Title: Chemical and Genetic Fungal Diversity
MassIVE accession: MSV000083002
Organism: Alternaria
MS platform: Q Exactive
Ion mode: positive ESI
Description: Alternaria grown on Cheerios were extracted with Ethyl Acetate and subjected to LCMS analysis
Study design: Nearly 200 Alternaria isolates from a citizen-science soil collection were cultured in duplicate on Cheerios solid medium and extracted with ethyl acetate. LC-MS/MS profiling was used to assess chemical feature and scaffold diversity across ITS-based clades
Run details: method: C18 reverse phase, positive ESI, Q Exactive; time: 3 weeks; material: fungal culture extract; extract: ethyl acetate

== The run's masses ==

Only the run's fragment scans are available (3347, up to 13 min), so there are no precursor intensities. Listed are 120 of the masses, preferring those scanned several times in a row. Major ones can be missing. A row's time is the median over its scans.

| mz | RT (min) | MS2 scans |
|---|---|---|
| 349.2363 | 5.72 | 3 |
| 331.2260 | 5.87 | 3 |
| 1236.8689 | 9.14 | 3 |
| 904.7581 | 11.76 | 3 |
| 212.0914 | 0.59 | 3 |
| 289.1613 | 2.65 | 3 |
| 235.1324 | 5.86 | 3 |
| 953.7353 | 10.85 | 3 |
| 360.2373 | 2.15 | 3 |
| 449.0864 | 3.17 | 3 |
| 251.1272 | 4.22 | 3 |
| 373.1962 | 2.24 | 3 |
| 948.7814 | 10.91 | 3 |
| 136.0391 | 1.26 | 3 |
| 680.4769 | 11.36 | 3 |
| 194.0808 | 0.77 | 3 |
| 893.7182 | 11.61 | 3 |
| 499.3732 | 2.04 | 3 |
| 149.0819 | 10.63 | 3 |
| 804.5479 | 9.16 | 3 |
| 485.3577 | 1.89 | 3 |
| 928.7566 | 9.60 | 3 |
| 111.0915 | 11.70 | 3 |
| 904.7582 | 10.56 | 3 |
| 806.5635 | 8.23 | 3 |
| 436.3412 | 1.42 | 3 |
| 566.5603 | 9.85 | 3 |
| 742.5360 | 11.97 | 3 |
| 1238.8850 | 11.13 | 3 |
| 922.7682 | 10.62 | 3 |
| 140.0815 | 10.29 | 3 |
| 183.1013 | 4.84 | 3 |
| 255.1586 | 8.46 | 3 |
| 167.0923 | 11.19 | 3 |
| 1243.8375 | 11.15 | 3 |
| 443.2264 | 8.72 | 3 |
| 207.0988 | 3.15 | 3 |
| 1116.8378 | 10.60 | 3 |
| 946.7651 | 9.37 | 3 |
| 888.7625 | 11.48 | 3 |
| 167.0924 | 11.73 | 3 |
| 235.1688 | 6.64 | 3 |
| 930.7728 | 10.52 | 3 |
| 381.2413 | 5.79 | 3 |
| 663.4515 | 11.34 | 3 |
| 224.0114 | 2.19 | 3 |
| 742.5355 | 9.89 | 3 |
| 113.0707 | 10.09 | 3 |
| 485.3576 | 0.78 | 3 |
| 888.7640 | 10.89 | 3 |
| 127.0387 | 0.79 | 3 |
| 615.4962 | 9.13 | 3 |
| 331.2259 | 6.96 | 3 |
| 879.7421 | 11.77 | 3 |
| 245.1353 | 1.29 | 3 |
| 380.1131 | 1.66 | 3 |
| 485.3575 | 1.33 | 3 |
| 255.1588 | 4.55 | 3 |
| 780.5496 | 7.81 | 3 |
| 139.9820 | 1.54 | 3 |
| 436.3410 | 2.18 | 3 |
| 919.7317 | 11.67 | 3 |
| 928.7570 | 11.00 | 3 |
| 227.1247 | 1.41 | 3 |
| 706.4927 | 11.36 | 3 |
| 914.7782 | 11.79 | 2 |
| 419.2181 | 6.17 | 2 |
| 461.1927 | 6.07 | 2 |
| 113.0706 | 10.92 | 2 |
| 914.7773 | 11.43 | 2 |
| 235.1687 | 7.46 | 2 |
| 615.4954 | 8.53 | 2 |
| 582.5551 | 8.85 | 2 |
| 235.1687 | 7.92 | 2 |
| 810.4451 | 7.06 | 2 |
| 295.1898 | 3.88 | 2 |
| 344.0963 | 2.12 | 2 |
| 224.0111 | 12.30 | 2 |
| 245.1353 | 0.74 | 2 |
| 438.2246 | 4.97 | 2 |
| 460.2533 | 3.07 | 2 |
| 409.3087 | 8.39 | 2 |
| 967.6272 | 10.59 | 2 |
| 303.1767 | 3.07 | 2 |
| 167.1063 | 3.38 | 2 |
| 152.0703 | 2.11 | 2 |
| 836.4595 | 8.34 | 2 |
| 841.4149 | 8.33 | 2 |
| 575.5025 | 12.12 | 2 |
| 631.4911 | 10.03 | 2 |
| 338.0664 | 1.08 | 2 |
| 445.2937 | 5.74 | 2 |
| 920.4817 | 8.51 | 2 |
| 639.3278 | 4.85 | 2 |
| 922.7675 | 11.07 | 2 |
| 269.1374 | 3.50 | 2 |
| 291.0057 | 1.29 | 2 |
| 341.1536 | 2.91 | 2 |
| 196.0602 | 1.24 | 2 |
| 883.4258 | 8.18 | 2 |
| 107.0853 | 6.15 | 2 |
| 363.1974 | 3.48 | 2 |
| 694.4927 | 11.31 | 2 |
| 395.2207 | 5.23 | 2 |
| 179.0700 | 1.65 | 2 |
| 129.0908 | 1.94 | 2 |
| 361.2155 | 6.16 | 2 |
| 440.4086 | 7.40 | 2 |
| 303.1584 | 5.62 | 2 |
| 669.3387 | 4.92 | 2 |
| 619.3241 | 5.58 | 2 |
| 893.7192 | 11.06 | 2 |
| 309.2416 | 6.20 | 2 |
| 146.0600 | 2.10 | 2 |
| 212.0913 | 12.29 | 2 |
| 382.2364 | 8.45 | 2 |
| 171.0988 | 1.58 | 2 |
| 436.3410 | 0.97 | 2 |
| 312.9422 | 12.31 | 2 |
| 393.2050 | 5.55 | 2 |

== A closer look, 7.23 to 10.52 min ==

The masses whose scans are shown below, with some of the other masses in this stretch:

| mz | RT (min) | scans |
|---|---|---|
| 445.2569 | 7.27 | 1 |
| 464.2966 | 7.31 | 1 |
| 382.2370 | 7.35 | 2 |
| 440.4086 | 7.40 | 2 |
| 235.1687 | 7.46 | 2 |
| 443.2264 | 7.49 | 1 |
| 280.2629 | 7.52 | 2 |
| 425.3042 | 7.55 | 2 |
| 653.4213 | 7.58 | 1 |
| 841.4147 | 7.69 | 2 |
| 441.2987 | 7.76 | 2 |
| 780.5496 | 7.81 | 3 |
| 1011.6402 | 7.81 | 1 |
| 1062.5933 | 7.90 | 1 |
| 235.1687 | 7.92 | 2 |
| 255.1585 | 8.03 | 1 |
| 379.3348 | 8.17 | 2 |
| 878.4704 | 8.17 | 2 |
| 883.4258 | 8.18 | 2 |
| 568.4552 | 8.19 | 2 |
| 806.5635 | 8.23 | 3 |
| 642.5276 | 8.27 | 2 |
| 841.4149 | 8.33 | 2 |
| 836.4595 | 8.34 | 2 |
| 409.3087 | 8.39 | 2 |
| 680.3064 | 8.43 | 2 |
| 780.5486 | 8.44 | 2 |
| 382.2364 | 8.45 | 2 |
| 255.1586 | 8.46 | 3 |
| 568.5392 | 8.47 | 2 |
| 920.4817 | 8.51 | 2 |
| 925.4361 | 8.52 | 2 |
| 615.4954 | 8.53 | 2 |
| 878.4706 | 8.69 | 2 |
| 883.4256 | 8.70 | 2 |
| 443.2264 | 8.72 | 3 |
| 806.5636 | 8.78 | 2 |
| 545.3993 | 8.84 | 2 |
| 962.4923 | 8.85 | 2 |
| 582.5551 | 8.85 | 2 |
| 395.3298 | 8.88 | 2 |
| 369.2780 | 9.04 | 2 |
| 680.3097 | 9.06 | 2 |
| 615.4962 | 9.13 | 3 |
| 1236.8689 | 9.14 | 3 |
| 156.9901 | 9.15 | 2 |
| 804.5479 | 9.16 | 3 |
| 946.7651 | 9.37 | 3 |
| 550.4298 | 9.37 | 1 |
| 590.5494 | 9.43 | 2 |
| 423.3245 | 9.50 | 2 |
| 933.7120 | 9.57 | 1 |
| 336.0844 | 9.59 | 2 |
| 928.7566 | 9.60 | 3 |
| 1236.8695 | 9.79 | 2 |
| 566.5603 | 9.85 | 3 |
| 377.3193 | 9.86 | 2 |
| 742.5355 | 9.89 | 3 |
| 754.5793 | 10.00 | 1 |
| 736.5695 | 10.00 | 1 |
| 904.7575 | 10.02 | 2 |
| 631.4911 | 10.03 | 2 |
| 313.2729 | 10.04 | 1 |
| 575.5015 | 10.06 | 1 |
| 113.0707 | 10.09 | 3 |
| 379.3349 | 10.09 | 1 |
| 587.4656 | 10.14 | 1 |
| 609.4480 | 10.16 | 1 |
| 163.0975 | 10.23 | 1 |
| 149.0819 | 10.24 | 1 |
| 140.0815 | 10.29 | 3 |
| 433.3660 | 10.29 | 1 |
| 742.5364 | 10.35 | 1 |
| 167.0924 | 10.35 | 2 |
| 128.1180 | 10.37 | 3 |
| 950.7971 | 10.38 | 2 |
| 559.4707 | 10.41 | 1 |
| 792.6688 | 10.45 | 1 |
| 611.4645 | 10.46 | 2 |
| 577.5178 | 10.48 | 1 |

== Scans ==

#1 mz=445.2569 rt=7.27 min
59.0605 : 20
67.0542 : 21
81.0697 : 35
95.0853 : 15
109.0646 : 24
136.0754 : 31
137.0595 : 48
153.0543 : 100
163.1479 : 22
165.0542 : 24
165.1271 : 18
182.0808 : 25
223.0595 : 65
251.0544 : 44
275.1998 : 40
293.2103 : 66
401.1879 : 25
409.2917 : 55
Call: Ion formula probably C26H37O6+. (p = 0.77).
Peak formulas, by exact mass:
- 67.0542 C5H7+
- 81.0697 C6H9+
- 95.0853 C7H11+
- 109.0646 C7H9O+
- 137.0595 C8H9O2+
- 153.0543 C8H9O3+
- 163.1479 C12H19+
- 165.0542 C9H9O3+
- 165.1271 C11H17O+
- 223.0595 C11H11O5+
- 251.0544 C12H11O6+
- 275.1998 C18H27O2+
- 293.2103 C18H29O3+

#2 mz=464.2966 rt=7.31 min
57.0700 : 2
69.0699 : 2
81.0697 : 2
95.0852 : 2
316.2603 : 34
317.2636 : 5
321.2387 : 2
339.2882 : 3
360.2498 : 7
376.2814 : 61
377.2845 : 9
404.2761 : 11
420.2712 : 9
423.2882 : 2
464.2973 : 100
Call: Ion formula probably C24H43NNaO6+. (p = 0.59).
Peak formulas, by exact mass:
- 316.2603 C19H35NNaO+
- 339.2882 C21H39O3+
- 360.2498 C20H35NNaO3+
- 376.2814 C21H39NNaO3+ (loss of C3H4O3)
- 404.2761 C22H39NNaO4+ (loss of C2H4O2)
- 420.2712 C22H39NNaO5+ (loss of C2H4O)
- 464.2973 precursor

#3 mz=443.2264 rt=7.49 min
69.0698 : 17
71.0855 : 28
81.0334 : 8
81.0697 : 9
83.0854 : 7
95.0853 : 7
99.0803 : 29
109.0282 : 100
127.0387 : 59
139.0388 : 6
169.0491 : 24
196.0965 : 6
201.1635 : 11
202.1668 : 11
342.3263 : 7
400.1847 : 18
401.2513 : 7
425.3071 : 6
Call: Ion formula probably C22H35O9+. (p = 0.83).
Peak formulas, by exact mass:
- 69.0698 C5H9+
- 71.0855 C5H11+
- 81.0334 C5H5O+
- 81.0697 C6H9+
- 83.0854 C6H11+
- 95.0853 C7H11+
- 99.0803 C6H11O+
- 109.0282 C6H5O2+
- 127.0387 C6H7O3+
- 139.0388 C7H7O3+
- 169.0491 C8H9O4+
- 201.1635 C15H21+

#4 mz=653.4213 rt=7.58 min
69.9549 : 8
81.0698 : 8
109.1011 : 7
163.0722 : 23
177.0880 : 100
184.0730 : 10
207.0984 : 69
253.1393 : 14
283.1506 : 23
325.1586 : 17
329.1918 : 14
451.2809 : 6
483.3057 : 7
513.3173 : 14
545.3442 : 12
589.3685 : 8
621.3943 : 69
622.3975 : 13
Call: Losses from the precursor: CH4O to 621.3943. By mass alone: 109.1011 C8H13+, 81.0698 C6H9+. No formula scored well. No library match.

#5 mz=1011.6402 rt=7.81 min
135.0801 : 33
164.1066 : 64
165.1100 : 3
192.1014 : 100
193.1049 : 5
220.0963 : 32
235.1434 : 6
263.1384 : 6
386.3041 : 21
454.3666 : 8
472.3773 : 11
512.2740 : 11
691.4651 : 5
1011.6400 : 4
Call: By mass alone: 164.1066 C10H14NO+, 135.0801 C9H11O+. No formula scored well. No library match.

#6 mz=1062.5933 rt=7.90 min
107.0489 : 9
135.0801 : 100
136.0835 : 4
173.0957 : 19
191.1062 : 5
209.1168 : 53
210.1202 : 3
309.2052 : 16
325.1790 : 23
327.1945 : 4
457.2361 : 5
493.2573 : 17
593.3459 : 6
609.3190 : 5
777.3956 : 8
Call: By mass alone: 135.0801 C9H11O+, 107.0489 C7H7O+. No formula scored well. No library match.

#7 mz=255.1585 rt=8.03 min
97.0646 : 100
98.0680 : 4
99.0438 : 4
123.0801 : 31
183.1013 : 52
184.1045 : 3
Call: Likely formula C14H22O4 ([M+H]+, ion C14H23O4+). (p = 0.84).
Peak formulas, by exact mass:
- 97.0646 C6H9O+
- 123.0801 C8H11O+
- 183.1013 C10H15O3+ (loss of C4H8O)

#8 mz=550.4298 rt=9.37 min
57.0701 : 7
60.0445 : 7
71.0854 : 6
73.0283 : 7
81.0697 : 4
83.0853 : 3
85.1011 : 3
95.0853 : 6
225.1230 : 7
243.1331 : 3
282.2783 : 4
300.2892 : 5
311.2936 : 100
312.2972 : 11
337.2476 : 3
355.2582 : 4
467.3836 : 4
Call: Ranked ion formulas (unconfirmed): C29H60NO8+ 0.84. Under C29H60NO8+: fragment formulas: 311.2936 C20H39O2+, 300.2892 C18H38NO2+, 95.0853 C7H11+, 73.0283 C3H5O2+, 71.0854 C5H11+, 57.0701 C4H9+. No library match.

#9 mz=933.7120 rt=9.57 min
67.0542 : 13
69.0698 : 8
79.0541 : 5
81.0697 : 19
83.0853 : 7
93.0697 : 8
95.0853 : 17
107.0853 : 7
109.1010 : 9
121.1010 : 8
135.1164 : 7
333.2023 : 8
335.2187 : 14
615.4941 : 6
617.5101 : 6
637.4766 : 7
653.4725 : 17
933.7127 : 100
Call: Ion formula probably C57H98NaO8+.
Peak formulas, by exact mass:
- 67.0542 C5H7+
- 69.0698 C5H9+
- 79.0541 C6H7+
- 81.0697 C6H9+
- 83.0853 C6H11+
- 93.0697 C7H9+
- 95.0853 C7H11+
- 107.0853 C8H11+
- 109.1010 C8H13+
- 121.1010 C9H13+
- 135.1164 C10H15+
- 333.2023 C18H30NaO4+
- 335.2187 C18H32NaO4+
- 615.4941 C37H68NaO5+
- 617.5101 C37H70NaO5+
- 653.4725 C39H66NaO6+
- 933.7127 precursor

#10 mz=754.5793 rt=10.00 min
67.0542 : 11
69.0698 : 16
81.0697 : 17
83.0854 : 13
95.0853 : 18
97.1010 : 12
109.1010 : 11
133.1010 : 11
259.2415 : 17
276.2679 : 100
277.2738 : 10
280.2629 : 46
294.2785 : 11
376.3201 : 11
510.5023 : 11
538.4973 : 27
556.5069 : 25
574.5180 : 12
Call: Likely formula C43H79NO9 ([M+H]+, ion C43H80NO9+). (p = 0.91).
Peak formulas, by exact mass:
- 67.0542 C5H7+
- 69.0698 C5H9+
- 81.0697 C6H9+
- 83.0854 C6H11+
- 95.0853 C7H11+
- 97.1010 C7H13+
- 109.1010 C8H13+
- 133.1010 C10H13+
- 259.2415 C19H31+
- 276.2679 C19H34N+
- 280.2629 C18H34NO+
- 294.2785 C19H36NO+
- 376.3201 C24H42NO2+
- 510.5023 C36H64N+
- 556.5069 C37H66NO2+
- 574.5180 C37H68NO3+

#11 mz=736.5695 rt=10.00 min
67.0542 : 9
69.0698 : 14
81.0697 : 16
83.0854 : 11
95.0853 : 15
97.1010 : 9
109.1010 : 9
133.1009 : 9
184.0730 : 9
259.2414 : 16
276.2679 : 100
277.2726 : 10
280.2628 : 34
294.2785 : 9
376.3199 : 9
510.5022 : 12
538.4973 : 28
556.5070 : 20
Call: Elutes with scan 10, and together they fit one molecule, C43H79NO9, as [M+H]+ there and [M+H-H2O]+ here. The ion is then C43H78NO8+.
Peak formulas, by exact mass:
- 67.0542 C5H7+
- 69.0698 C5H9+
- 81.0697 C6H9+
- 83.0854 C6H11+
- 95.0853 C7H11+
- 97.1010 C7H13+
- 109.1010 C8H13+
- 133.1009 C10H13+
- 259.2414 C19H31+
- 276.2679 C19H34N+
- 280.2628 C18H34NO+
- 294.2785 C19H36NO+
- 376.3199 C24H42NO2+
- 510.5022 C36H64N+
- 538.4973 C37H64NO+
- 556.5070 C37H66NO2+

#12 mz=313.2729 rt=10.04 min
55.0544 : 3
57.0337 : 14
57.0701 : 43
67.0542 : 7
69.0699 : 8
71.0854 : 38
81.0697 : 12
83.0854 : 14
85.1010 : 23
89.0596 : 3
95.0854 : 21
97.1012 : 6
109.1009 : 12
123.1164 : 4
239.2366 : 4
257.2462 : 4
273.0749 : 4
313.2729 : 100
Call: Ion formula C19H37O3+; adduct and structure open. (p = 1.00).
Peak formulas, by exact mass:
- 55.0544 C4H7+
- 57.0337 C3H5O+
- 57.0701 C4H9+
- 67.0542 C5H7+
- 69.0699 C5H9+
- 71.0854 C5H11+
- 81.0697 C6H9+
- 83.0854 C6H11+
- 85.1010 C6H13+
- 95.0854 C7H11+
- 97.1012 C7H13+
- 109.1009 C8H13+
- 123.1164 C9H15+
- 239.2366 C16H31O+ (loss of C3H6O2)
- 257.2462 C16H33O2+ (loss of C3H4O)
- 313.2729 precursor

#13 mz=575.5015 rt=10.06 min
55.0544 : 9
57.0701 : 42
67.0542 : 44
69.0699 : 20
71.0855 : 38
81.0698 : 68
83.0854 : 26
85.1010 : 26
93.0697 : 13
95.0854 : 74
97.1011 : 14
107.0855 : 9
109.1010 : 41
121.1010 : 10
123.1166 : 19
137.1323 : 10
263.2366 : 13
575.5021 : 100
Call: Ion formula C37H67O4+; adduct and structure open. (p = 1.00).
Peak formulas, by exact mass:
- 55.0544 C4H7+
- 57.0701 C4H9+
- 67.0542 C5H7+
- 69.0699 C5H9+
- 71.0855 C5H11+
- 81.0698 C6H9+
- 83.0854 C6H11+
- 85.1010 C6H13+
- 93.0697 C7H9+
- 95.0854 C7H11+
- 97.1011 C7H13+
- 107.0855 C8H11+
- 109.1010 C8H13+
- 121.1010 C9H13+
- 123.1166 C9H15+
- 137.1323 C10H17+
- 263.2366 C18H31O+
- 575.5021 precursor

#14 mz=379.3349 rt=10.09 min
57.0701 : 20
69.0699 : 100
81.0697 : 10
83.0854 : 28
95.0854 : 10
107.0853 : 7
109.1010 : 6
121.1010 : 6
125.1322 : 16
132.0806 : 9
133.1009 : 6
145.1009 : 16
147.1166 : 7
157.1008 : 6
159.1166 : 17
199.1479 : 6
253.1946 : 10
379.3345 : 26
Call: Ion formula C28H43+; adduct and structure open. (p = 1.00).
Structure candidates, most likely first:
- Ergosterol, CC(C)C(C)C=CC(C)C1CCC2C3=CC=C4CC(O)CCC4(C)C3CCC21C as [M+H-H2O]+ 26%
- CC(C)C(C)C=CC(C)C1CCC2C3C(O)C=C4CC(O)CCC4(C)C3CCC12C as [M+H-2H2O]+ 8%
- CC1=C(C=CC2=CCCC3(C)C2CCC3C(C)C=CC(C)C(C)C)CC(O)CC1 as [M+H-H2O]+ 4%
- ergosta-7,22-diene-3beta,6beta-diol, CC(C)C(C)C=CC(C)C1CCC2C3=CC(O)C4CC(O)CCC4(C)C3CCC21C as [M+H-2H2O]+ 3%
- none of these 59%
Peak formulas, by exact mass:
- 57.0701 C4H9+
- 69.0699 C5H9+
- 81.0697 C6H9+
- 83.0854 C6H11+
- 95.0854 C7H11+
- 107.0853 C8H11+
- 109.1010 C8H13+
- 121.1010 C9H13+
- 125.1322 C9H17+
- 133.1009 C10H13+
- 145.1009 C11H13+
- 147.1166 C11H15+
- 157.1008 C12H13+
- 159.1166 C12H15+
- 199.1479 C15H19+
- 253.1946 C19H25+
- 379.3345 precursor

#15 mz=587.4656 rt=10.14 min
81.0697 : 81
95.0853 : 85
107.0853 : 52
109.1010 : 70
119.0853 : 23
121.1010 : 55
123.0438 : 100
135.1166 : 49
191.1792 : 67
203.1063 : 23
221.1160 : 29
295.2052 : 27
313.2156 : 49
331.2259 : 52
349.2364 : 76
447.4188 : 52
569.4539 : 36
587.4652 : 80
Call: Ion formula C37H63O5+; adduct and structure open. (p = 0.99).
Peak formulas, by exact mass:
- 81.0697 C6H9+
- 95.0853 C7H11+
- 107.0853 C8H11+
- 109.1010 C8H13+
- 119.0853 C9H11+
- 121.1010 C9H13+
- 123.0438 C7H7O2+
- 135.1166 C10H15+
- 191.1792 C14H23+
- 203.1063 C13H15O2+
- 221.1160 C13H17O3+
- 295.2052 C21H27O+
- 313.2156 C21H29O2+
- 331.2259 C21H31O3+
- 349.2364 C21H33O4+
- 447.4188 C30H55O2+
- 569.4539 C37H61O4+ (loss of H2O)
- 587.4652 precursor

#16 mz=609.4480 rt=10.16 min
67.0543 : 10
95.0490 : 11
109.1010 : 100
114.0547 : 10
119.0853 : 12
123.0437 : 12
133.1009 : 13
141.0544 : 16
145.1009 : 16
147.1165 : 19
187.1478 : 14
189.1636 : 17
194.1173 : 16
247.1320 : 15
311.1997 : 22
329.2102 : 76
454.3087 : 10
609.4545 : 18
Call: Ion formula C37H62NaO5+; adduct and structure open. This ion alone may not settle the call. (p = 0.97).
Peak formulas, by exact mass:
- 67.0543 C5H7+
- 95.0490 C6H7O+
- 109.1010 C8H13+
- 119.0853 C9H11+
- 123.0437 C7H7O2+
- 133.1009 C10H13+
- 141.0544 C7H9O3+
- 145.1009 C11H13+
- 147.1165 C11H15+
- 187.1478 C14H19+
- 189.1636 C14H21+
- 247.1320 C15H19O3+
- 311.1997 C21H27O2+
- 329.2102 C21H29O3+
- 609.4545 precursor

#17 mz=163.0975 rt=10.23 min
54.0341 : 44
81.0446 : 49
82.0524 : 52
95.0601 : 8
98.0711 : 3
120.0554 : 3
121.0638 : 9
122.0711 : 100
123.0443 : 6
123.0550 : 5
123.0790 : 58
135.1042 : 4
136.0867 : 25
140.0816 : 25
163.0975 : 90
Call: Ion formula C8H11N4+; adduct and structure open. (p = 1.00).
Peak formulas, by exact mass:
- 54.0341 C3H4N+
- 81.0446 C4H5N2+ (loss of C4H6N2)
- 95.0601 C5H7N2+ (loss of C3H4N2)
- 122.0711 C6H8N3+ (loss of C2H3N)
- 123.0790 C6H9N3+•
- 136.0867 C7H10N3+ (loss of HCN)
- 163.0975 precursor

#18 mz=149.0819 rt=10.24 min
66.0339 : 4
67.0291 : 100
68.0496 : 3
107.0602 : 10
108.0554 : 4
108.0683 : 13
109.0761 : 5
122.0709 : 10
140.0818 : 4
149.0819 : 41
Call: Ion formula C7H9N4+; adduct and structure open. (p = 1.00).
Peak formulas, by exact mass:
- 66.0339 C4H4N+ (loss of C3H5N3)
- 67.0291 C3H3N2+ (loss of C4H6N2)
- 107.0602 C6H7N2+ (loss of CH2N2)
- 108.0554 C5H6N3+ (loss of C2H3N)
- 108.0683 C6H8N2+•
- 109.0761 C6H9N2+ (loss of CN2)
- 122.0709 C6H8N3+ (loss of HCN)
- 149.0819 precursor

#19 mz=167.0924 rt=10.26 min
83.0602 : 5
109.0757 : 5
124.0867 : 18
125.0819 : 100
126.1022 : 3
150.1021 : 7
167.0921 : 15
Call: Likely formula C7H10N4O ([M+H]+, ion C7H11N4O+). (p = 0.95). Likely class: Organonitrogen compounds.
Structure candidates for C7H10N4O [M+H]+, most likely first:
- CC(=O)Nc1nc(C)nc(C)n1 (in silico) 6%
- CC(=O)Nc1nnc(C)c(C)n1 (in silico) 5%
- N-[6-(methylamino)pyrimidin-4-yl]acetamide, CNc1cc(NC(C)=O)ncn1 4%
- none of these 85%
Peak formulas, by exact mass:
- 83.0602 C4H7N2+ (loss of C3H4N2O)
- 109.0757 C6H9N2+ (loss of CH2N2O)
- 124.0867 C6H10N3+ (loss of HNCO)
- 125.0819 C5H9N4+ (loss of C2H2O)
- 167.0921 precursor

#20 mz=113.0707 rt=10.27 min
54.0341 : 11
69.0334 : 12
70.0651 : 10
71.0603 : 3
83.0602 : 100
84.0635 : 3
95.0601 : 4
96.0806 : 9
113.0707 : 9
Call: Ion formula C5H9N2O+; adduct and structure open. (p = 1.00).
Peak formulas, by exact mass:
- 54.0341 C3H4N+ (loss of C2H5NO)
- 69.0334 C4H5O+ (loss of CH4N2)
- 70.0651 C4H8N+ (loss of HNCO)
- 83.0602 C4H7N2+ (loss of CH2O)
- 95.0601 C5H7N2+ (loss of H2O)
- 113.0707 precursor

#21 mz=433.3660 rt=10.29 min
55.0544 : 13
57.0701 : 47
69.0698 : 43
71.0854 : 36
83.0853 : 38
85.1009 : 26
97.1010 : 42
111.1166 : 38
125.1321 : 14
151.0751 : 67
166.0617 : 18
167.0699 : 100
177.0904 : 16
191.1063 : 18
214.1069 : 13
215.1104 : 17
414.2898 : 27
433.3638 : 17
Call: Likely formula C28H48O3 ([M+H]+, ion C28H49O3+). (p = 0.75).
Peak formulas, by exact mass:
- 55.0544 C4H7+
- 57.0701 C4H9+
- 69.0698 C5H9+
- 71.0854 C5H11+
- 83.0853 C6H11+
- 85.1009 C6H13+
- 97.1010 C7H13+
- 111.1166 C8H15+
- 125.1321 C9H17+
- 151.0751 C9H11O2+
- 166.0617 C9H10O3+•
- 167.0699 C9H11O3+
- 177.0904 C11H13O2+
- 191.1063 C12H15O2+
- 433.3638 precursor

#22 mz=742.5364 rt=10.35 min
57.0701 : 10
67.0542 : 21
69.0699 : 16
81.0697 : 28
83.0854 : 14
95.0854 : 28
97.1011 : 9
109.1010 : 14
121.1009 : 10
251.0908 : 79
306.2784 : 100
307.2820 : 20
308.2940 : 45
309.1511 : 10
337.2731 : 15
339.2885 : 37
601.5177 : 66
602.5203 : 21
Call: phosphatidylethanolamine; PE 36:3; C41H76NO8P; [M+H]+.
Peak formulas, by exact mass:
- 57.0701 C4H9+
- 67.0542 C5H7+
- 69.0699 C5H9+
- 81.0697 C6H9+
- 83.0854 C6H11+
- 95.0854 C7H11+
- 97.1011 C7H13+
- 109.1010 C8H13+
- 121.1009 C9H13+
- 251.0908 C13H15O5+
- 306.2784 C20H36NO+
- 308.2940 C20H38NO+
- 337.2731 C21H37O3+
- 339.2885 C21H39O3+
- 601.5177 C39H69O4+

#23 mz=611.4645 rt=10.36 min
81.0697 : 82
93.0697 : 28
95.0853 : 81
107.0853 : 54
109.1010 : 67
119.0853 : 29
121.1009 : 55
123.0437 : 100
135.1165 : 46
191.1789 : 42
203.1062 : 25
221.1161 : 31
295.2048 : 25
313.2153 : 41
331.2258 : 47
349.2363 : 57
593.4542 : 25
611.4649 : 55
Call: Ion formula probably C39H63O5+. This ion alone may not settle the call. (p = 0.67).
Peak formulas, by exact mass:
- 81.0697 C6H9+
- 93.0697 C7H9+
- 95.0853 C7H11+
- 107.0853 C8H11+
- 109.1010 C8H13+
- 119.0853 C9H11+
- 121.1009 C9H13+
- 123.0437 C7H7O2+
- 135.1165 C10H15+
- 191.1789 C14H23+
- 203.1062 C13H15O2+
- 221.1161 C13H17O3+
- 295.2048 C21H27O+
- 313.2153 C21H29O2+
- 331.2258 C21H31O3+
- 349.2363 C21H33O4+
- 593.4542 C39H61O4+ (loss of H2O)
- 611.4649 precursor

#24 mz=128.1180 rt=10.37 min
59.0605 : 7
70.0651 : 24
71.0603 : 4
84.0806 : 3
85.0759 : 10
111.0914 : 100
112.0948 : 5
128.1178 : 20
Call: Ion formula C6H14N3+; adduct and structure open. (p = 1.00).
Structure candidates for C6H13N3 [M+H]+, most likely first:
- 2-(2-methyl-4,5-dihydroimidazol-1-yl)ethanamine, CC1=NCCN1CCN 10%
- none of these 90%
Peak formulas, by exact mass:
- 59.0605 C2H7N2+ (loss of C4H7N)
- 70.0651 C4H8N+ (loss of C2H6N2)
- 85.0759 C4H9N2+ (loss of C2H5N)
- 111.0914 C6H11N2+ (loss of NH3)
- 128.1178 precursor

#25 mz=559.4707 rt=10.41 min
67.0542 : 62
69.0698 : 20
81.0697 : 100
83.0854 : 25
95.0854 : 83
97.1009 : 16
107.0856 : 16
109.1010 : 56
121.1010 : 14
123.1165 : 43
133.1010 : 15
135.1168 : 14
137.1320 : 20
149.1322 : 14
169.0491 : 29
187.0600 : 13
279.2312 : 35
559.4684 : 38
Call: Ion formula probably C36H63O4+. (p = 0.82).
Peak formulas, by exact mass:
- 67.0542 C5H7+
- 69.0698 C5H9+
- 81.0697 C6H9+
- 83.0854 C6H11+
- 95.0854 C7H11+
- 97.1009 C7H13+
- 107.0856 C8H11+
- 109.1010 C8H13+
- 121.1010 C9H13+
- 123.1165 C9H15+
- 133.1010 C10H13+
- 135.1168 C10H15+
- 137.1320 C10H17+
- 149.1322 C11H17+
- 169.0491 C8H9O4+
- 279.2312 C18H31O2+
- 559.4684 precursor

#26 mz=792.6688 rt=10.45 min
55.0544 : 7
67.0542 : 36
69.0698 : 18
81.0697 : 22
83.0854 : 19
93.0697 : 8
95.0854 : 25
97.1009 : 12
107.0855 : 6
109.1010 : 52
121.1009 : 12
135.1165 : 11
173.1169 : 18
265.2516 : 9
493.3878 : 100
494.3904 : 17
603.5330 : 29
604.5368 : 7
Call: Ion formula probably C48H90NO7+.
Peak formulas, by exact mass:
- 55.0544 C4H7+
- 67.0542 C5H7+
- 69.0698 C5H9+
- 81.0697 C6H9+
- 83.0854 C6H11+
- 93.0697 C7H9+
- 95.0854 C7H11+
- 97.1009 C7H13+
- 107.0855 C8H11+
- 109.1010 C8H13+
- 121.1009 C9H13+
- 135.1165 C10H15+
- 173.1169 C9H17O3+
- 265.2516 C18H33O+
- 493.3878 C30H53O5+
- 603.5330 C39H71O4+

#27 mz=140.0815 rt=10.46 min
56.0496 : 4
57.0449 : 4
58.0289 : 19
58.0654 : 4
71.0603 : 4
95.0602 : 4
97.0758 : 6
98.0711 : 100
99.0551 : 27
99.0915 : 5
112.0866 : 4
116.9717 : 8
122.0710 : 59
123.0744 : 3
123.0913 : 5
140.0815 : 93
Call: Ion formula C6H10N3O+; adduct and structure open. (p = 0.99).
Peak formulas, by exact mass:
- 56.0496 C3H6N+ (loss of C3H4N2O)
- 58.0289 C2H4NO+ (loss of C4H6N2)
- 71.0603 C3H7N2+ (loss of C3H3NO)
- 95.0602 C5H7N2+ (loss of CH3NO)
- 97.0758 C5H9N2+ (loss of HNCO)
- 98.0711 C4H8N3+ (loss of C2H2O)
- 99.0551 C4H7N2O+ (loss of C2H3N)
- 122.0710 C6H8N3+ (loss of H2O)
- 140.0815 precursor

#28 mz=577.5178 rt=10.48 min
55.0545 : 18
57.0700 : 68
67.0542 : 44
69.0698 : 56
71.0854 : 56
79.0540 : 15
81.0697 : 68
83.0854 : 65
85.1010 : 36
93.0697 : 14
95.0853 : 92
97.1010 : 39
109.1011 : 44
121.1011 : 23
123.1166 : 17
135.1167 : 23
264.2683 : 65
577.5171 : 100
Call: Ion formula probably C37H69O4+. (p = 0.77).
Peak formulas, by exact mass:
- 55.0545 C4H7+
- 57.0700 C4H9+
- 67.0542 C5H7+
- 69.0698 C5H9+
- 71.0854 C5H11+
- 79.0540 C6H7+
- 81.0697 C6H9+
- 83.0854 C6H11+
- 85.1010 C6H13+
- 93.0697 C7H9+
- 95.0853 C7H11+
- 97.1010 C7H13+
- 109.1011 C8H13+
- 121.1011 C9H13+
- 123.1166 C9H15+
- 135.1167 C10H15+
- 577.5171 precursor

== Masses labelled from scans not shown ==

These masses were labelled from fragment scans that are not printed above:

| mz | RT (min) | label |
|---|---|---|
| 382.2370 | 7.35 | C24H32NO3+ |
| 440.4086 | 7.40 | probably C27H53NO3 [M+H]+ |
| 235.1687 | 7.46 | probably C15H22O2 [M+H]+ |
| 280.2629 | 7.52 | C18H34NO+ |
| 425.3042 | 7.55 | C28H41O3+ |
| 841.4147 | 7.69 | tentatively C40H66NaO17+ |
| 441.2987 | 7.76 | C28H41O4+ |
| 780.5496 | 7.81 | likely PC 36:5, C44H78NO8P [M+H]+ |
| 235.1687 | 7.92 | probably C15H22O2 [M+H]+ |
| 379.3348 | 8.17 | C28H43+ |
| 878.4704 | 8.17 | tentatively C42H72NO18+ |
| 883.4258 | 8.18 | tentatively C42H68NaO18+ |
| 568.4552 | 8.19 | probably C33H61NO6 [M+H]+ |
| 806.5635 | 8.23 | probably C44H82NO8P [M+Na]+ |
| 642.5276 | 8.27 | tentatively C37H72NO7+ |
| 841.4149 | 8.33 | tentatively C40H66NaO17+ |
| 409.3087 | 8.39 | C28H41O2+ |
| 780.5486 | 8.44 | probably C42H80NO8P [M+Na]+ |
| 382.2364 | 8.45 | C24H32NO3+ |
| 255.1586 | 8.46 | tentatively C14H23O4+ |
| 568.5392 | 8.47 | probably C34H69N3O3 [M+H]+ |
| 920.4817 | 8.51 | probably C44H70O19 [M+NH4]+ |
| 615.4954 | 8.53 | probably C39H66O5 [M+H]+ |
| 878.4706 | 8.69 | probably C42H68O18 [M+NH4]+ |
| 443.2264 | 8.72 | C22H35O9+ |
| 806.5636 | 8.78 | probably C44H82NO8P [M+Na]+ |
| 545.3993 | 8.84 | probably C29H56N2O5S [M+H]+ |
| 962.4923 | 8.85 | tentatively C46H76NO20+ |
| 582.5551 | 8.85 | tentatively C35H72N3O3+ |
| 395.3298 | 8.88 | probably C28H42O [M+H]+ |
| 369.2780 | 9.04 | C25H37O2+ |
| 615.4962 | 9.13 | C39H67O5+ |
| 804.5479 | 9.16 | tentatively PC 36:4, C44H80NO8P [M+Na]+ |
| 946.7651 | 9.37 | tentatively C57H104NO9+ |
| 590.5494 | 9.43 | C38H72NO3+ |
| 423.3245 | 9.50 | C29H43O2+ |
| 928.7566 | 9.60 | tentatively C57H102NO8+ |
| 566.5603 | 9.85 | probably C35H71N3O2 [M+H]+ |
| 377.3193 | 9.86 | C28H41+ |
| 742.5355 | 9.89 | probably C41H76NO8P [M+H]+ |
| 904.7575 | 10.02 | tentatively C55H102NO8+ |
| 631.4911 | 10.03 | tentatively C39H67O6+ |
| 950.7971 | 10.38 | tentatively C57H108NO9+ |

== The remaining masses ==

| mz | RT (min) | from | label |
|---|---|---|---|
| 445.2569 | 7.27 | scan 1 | tentatively C26H37O6+ |
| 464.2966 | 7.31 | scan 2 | tentatively C24H43NNaO6+ |
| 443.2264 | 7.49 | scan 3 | tentatively C22H35O9+ |
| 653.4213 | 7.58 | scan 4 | unassigned |
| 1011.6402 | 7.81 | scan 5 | unassigned |
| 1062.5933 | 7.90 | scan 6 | unassigned |
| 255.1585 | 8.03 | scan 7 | probably C14H22O4 [M+H]+ |
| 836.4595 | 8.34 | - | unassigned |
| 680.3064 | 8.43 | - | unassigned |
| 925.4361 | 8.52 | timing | probably [M+Na]+ of the molecule that gives 920.4817 (C44H70O19) |
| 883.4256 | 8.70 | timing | probably [M+Na]+ of the molecule that gives 878.4706 (C42H68O18) |
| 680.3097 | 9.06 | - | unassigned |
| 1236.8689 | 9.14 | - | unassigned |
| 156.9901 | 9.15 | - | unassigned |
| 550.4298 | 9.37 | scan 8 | unassigned |
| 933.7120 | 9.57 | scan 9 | tentatively C57H98NaO8+ |
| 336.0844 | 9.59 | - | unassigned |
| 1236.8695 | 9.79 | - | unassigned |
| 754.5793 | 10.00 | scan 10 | probably C43H79NO9 [M+H]+ |
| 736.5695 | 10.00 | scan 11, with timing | probably [M+H-H2O]+ of the molecule that gives 754.5793 (C43H79NO9) |
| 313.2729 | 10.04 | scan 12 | C19H37O3+ |
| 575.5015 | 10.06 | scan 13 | C37H67O4+ |
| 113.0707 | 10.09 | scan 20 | C5H9N2O+ |
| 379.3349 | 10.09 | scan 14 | C28H43+ |
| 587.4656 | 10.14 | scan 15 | C37H63O5+ |
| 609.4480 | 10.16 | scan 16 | probably C37H62NaO5+ |
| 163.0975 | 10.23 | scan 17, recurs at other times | C8H11N4+ (perhaps background, or a peak's tail) |
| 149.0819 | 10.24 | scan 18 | C7H9N4+ |
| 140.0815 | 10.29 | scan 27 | C6H10N3O+ |
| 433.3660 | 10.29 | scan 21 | probably C28H48O3 [M+H]+ |
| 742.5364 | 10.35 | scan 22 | PE 36:3, C41H76NO8P [M+H]+ |
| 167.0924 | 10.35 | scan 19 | probably C7H10N4O [M+H]+ |
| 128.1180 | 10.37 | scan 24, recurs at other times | C6H14N3+ (perhaps background, or a peak's tail) |
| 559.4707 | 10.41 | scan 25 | tentatively C36H63O4+ |
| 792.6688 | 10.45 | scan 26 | tentatively C48H90NO7+ |
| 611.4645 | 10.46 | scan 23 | tentatively C39H63O5+ |
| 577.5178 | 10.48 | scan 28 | tentatively C37H69O4+ |

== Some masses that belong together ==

- At 8.51 min, 2 masses probably come from one molecule, C44H70O19: 920.4817 [M+NH4]+ and 925.4361 [M+Na]+.
- At 8.69 min, 2 masses probably come from one molecule, C42H68O18: 878.4706 [M+NH4]+ and 883.4256 [M+Na]+.
- At 10.00 min, 2 masses probably come from one molecule, C43H79NO9: 754.5793 [M+H]+ and 736.5695 [M+H-H2O]+.